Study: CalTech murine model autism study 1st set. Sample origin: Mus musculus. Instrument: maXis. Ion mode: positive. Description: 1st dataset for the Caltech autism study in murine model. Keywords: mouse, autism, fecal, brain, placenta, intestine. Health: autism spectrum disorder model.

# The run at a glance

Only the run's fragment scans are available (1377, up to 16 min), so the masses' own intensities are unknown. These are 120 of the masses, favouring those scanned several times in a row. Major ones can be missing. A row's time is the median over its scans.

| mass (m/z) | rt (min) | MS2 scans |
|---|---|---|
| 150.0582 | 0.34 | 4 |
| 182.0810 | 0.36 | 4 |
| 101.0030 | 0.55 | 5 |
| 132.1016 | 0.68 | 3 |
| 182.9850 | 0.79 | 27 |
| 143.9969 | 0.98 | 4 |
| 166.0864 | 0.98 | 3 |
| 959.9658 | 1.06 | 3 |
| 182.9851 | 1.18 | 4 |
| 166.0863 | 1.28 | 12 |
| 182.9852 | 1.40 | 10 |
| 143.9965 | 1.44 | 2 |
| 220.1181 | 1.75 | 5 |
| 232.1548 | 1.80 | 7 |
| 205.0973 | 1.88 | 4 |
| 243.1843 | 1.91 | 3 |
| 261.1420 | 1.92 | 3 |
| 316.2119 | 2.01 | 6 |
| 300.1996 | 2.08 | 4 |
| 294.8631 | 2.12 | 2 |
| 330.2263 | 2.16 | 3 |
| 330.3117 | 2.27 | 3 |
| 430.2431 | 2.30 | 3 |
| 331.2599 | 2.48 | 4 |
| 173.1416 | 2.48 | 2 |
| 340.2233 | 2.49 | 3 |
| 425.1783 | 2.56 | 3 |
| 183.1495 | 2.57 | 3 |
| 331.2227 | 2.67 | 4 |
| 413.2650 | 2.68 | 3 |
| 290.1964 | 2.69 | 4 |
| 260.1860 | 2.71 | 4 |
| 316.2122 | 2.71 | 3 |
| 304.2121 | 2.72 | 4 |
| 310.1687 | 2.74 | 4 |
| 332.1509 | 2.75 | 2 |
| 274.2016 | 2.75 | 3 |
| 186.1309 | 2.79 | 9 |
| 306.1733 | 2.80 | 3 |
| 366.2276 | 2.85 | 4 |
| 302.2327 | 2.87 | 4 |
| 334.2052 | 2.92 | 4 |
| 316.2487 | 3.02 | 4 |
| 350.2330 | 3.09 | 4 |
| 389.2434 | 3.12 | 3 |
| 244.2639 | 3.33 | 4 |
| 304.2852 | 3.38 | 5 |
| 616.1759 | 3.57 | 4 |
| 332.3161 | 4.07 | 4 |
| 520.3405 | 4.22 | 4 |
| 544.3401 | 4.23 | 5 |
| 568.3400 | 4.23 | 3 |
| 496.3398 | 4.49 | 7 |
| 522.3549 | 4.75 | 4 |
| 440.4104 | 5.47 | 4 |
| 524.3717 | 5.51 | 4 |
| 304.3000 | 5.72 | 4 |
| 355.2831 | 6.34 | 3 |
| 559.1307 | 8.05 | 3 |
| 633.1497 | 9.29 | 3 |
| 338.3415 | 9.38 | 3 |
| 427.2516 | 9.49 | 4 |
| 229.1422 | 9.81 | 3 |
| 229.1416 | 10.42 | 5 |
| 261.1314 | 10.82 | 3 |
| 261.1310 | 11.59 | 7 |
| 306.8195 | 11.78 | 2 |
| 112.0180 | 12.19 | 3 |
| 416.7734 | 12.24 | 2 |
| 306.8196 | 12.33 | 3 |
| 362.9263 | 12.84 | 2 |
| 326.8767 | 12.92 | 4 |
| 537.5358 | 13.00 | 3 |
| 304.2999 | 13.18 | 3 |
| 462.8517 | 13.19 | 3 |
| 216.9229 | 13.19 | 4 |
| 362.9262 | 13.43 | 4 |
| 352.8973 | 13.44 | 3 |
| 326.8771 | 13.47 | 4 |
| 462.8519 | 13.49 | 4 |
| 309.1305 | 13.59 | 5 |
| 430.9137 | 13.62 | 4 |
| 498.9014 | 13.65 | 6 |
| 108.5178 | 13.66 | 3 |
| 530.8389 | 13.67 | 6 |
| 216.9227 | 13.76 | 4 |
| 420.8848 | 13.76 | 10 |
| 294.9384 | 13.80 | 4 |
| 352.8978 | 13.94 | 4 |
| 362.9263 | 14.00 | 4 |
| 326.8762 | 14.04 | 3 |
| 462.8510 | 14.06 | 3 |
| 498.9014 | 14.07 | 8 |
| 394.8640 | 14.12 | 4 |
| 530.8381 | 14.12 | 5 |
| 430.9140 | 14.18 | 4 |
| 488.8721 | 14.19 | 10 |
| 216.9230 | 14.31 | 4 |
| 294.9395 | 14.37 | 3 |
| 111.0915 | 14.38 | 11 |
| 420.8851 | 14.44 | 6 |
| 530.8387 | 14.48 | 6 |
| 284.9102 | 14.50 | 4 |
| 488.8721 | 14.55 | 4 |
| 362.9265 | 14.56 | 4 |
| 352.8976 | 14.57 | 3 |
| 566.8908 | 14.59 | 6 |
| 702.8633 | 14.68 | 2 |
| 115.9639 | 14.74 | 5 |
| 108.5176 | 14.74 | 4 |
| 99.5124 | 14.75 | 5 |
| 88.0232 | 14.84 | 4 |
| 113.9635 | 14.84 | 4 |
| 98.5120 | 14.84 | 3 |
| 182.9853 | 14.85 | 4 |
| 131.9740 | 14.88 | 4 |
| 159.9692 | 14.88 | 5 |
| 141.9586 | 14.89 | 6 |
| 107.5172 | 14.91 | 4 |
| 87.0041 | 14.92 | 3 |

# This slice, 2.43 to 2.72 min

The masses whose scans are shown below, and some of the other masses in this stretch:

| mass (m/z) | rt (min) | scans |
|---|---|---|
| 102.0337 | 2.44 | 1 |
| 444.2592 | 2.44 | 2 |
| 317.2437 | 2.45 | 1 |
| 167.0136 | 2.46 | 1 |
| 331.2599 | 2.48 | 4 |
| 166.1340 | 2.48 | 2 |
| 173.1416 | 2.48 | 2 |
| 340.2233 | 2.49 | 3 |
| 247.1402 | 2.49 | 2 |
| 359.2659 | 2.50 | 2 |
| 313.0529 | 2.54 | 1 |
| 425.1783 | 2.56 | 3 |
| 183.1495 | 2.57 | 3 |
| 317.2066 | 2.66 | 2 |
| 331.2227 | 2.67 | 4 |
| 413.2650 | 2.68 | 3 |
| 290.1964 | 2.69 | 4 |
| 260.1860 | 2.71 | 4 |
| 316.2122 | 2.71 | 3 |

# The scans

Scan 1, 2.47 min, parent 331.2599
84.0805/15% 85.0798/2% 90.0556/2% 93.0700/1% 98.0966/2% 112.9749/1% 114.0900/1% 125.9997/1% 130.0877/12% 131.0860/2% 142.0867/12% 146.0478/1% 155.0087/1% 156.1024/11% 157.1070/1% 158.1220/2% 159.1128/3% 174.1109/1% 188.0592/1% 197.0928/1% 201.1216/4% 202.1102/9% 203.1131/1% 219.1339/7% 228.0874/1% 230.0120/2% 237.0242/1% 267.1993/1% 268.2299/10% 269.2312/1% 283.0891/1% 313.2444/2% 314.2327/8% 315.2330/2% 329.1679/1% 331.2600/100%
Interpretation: Ion C17H35N2O4+, likely [M+H]+ of C17H34N2O4; structure open. Estimated probability 0.96. Class: Carboxylic acids and derivatives.
Fragment ions: 84.0805 C5H10N+; 90.0556 C3H8NO2+; 93.0700 C7H9+; 98.0966 C6H12N+; 114.0900 C6H12NO+; 131.0860 C10H11+; 142.0867 C7H12NO2+; 156.1024 C8H14NO2+; 159.1128 C7H15N2O2+; 174.1109 C8H16NO3+; 201.1216 C9H17N2O3+; 219.1339 C9H19N2O4+; 314.2327 C17H32NO4+ loss of NH3; 331.2600 C17H35N2O4+ (precursor)

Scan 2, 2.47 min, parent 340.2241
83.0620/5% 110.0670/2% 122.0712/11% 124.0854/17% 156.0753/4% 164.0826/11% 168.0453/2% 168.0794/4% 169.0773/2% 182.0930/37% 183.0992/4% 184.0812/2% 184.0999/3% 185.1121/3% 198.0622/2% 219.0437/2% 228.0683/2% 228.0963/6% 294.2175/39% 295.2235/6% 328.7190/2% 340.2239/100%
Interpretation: Ion C17H30N3O4+, likely [M+H]+ of C17H29N3O4; structure open. Estimated probability 0.94.
Fragment ions: 122.0712 C6H8N3+; 124.0854 C6H10N3+; 156.0753 C6H10N3O2+; 164.0826 C10H12O2+•; 168.0794 C12H10N+; 228.0963 C9H14N3O4+; 294.2175 C16H28N3O2+ loss of CH2O2; 340.2239 C17H30N3O4+ (precursor)
Candidates for C17H29N3O4 [M+H]+, with the chance of each: 20% CCCCCCCCOC(=O)CCNC(Cc1cnc[nH]1)C(=O)O (in silico); 80% other

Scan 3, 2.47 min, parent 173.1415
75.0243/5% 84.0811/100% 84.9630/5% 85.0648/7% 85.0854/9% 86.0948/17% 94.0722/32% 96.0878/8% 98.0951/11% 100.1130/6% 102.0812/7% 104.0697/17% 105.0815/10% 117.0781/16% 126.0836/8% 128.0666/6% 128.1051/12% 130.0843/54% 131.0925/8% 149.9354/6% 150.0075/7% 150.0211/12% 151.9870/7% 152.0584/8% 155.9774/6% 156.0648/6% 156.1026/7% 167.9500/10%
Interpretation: Losses from the precursor: C4H8 to 117.0781.

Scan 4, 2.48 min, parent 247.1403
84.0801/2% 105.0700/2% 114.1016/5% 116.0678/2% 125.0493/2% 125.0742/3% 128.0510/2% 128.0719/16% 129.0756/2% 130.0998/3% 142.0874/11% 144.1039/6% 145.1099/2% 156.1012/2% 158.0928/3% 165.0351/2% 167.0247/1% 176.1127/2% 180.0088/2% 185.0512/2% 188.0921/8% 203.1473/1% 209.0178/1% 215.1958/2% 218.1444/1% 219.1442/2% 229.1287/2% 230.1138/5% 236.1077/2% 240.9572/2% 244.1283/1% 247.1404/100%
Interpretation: Ion C9H19N4O4+, likely [M+H]+ of C9H18N4O4; structure open.

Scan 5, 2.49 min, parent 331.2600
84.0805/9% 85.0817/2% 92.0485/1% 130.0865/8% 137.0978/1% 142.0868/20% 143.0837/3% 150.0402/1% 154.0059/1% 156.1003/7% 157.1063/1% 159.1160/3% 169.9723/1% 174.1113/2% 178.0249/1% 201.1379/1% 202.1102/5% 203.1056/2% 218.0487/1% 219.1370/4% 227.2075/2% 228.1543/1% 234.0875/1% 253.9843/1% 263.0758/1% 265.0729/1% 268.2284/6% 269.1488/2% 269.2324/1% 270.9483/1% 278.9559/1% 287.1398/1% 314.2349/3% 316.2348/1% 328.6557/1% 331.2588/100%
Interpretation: Ion formula probably C17H35N2O4+. A better scan would help confirm this. Estimated probability 0.73.
Fragment ions: 84.0805 C5H10N+; 92.0485 C6H6N+; 130.0865 C6H12NO2+; 142.0868 C7H12NO2+; 156.1003 C8H14NO2+; 159.1160 C12H15+; 174.1113 C8H16NO3+; 331.2588 C17H35N2O4+ (precursor)

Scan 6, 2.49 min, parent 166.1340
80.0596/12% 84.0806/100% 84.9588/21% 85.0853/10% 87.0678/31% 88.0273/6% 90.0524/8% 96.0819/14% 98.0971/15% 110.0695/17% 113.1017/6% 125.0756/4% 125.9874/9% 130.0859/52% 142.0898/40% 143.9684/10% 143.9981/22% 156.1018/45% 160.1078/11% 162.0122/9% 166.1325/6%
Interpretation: Ion formula probably C9H16N3+. Some main peaks are unassigned, so the spectrum may be mixed.

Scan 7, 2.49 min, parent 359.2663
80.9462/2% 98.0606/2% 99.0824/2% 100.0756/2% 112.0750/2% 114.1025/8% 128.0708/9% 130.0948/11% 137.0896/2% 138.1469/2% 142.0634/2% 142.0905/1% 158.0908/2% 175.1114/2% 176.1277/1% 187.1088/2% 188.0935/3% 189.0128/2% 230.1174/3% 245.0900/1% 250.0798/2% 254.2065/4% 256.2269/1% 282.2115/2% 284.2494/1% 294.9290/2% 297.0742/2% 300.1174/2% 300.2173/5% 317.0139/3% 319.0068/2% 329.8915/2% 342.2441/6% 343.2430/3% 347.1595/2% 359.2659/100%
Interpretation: No confident match or formula.

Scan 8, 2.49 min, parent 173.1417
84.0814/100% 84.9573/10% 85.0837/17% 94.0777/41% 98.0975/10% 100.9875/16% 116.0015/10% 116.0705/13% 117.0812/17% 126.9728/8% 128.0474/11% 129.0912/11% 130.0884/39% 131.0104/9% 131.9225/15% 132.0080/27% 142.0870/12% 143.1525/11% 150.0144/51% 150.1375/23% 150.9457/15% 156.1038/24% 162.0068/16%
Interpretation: No annotation.

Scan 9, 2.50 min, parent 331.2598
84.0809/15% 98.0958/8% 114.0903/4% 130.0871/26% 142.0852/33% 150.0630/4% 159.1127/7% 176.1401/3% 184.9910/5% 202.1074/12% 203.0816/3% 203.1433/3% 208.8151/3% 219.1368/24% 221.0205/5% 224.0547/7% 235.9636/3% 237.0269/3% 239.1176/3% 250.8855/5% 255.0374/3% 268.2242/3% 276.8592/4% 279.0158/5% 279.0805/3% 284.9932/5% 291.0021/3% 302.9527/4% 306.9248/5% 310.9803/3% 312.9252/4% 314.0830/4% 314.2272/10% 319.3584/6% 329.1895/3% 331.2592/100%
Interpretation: Ion formula C17H35N2O4+; adduct and structure open. A better scan would help confirm this.

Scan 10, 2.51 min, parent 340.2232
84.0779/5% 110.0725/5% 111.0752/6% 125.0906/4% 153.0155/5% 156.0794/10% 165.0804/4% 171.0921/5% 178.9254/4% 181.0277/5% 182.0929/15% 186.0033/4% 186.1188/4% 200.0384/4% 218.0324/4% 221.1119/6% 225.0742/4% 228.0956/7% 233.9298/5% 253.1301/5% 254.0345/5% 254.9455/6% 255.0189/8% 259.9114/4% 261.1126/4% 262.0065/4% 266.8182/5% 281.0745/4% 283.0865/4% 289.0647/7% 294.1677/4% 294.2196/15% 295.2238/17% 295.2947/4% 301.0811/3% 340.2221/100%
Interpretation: Ion formula C17H30N3O4+; adduct and structure open. A better scan would help confirm this.

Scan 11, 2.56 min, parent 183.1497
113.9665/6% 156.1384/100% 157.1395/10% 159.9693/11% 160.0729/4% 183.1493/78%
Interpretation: Ion C10H19N2O+, likely [M+H]+ of C10H18N2O; structure open. A better scan would help confirm this. Estimated probability 0.86.
Fragment ions: 156.1384 C9H18NO+ loss of HCN; 183.1493 C10H19N2O+ (precursor)

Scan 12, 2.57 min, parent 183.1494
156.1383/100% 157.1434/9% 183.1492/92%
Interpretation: Ion C10H19N2O+, likely [M+H]+ of C10H18N2O; structure open. Estimated probability 0.99.
Fragment ions: 156.1383 C9H18NO+ loss of HCN; 183.1492 C10H19N2O+ (precursor)

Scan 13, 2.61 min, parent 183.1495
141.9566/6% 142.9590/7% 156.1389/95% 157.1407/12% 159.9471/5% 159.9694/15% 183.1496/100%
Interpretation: Ion C10H19N2O+, likely [M+H]+ of C10H18N2O; structure open. A better scan would help confirm this. Estimated probability 0.92.
Fragment ions: 156.1389 C9H18NO+ loss of HCN; 183.1496 C10H19N2O+ (precursor)

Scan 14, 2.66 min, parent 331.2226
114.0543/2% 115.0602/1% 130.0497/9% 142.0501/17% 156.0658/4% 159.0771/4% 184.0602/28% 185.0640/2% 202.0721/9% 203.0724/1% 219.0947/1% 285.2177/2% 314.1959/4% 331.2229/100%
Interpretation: Ion formula probably C16H31N2O5+. Another ion of the same compound would help confirm this.

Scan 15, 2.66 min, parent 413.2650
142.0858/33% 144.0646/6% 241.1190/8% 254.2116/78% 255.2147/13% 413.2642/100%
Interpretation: Candidate ion formulas, none certain: C21H37N2O6+ 0.16.

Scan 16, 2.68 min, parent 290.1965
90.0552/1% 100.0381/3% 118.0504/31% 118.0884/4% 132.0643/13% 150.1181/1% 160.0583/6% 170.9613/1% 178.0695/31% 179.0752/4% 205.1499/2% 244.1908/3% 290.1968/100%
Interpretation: Ion C14H28NO5+, likely [M+H]+ of C14H27NO5; structure open. Estimated probability 0.95. Class: Carboxylic acids and derivatives.
Fragment ions: 90.0552 C3H8NO2+; 100.0381 C4H6NO2+; 118.0504 C4H8NO3+; 132.0643 C5H10NO3+; 178.0695 C6H12NO5+; 244.1908 C13H26NO3+ loss of CH2O2; 290.1968 C14H28NO5+ (precursor)

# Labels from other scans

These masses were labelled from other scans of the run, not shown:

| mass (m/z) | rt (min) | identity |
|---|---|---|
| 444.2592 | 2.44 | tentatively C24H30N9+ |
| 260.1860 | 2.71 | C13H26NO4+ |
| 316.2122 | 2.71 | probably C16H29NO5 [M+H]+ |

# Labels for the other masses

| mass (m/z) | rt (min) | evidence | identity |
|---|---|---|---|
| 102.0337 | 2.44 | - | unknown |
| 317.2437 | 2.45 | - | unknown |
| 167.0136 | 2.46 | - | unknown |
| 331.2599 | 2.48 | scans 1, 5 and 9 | probably C17H34N2O4 [M+H]+ |
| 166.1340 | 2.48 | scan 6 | tentatively C9H16N3+ (the spectrum may be mixed) |
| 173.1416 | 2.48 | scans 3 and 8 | unknown |
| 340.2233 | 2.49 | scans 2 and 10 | probably C17H29N3O4 [M+H]+ |
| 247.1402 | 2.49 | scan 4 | probably C9H18N4O4 [M+H]+ |
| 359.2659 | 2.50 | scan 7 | unknown |
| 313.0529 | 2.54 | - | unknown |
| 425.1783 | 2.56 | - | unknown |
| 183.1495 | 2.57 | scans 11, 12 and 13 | probably C10H18N2O [M+H]+ |
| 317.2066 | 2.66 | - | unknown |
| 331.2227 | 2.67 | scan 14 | tentatively C16H31N2O5+ |
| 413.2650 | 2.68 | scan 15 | unknown |
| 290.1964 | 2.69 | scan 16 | probably C14H27NO5 [M+H]+ |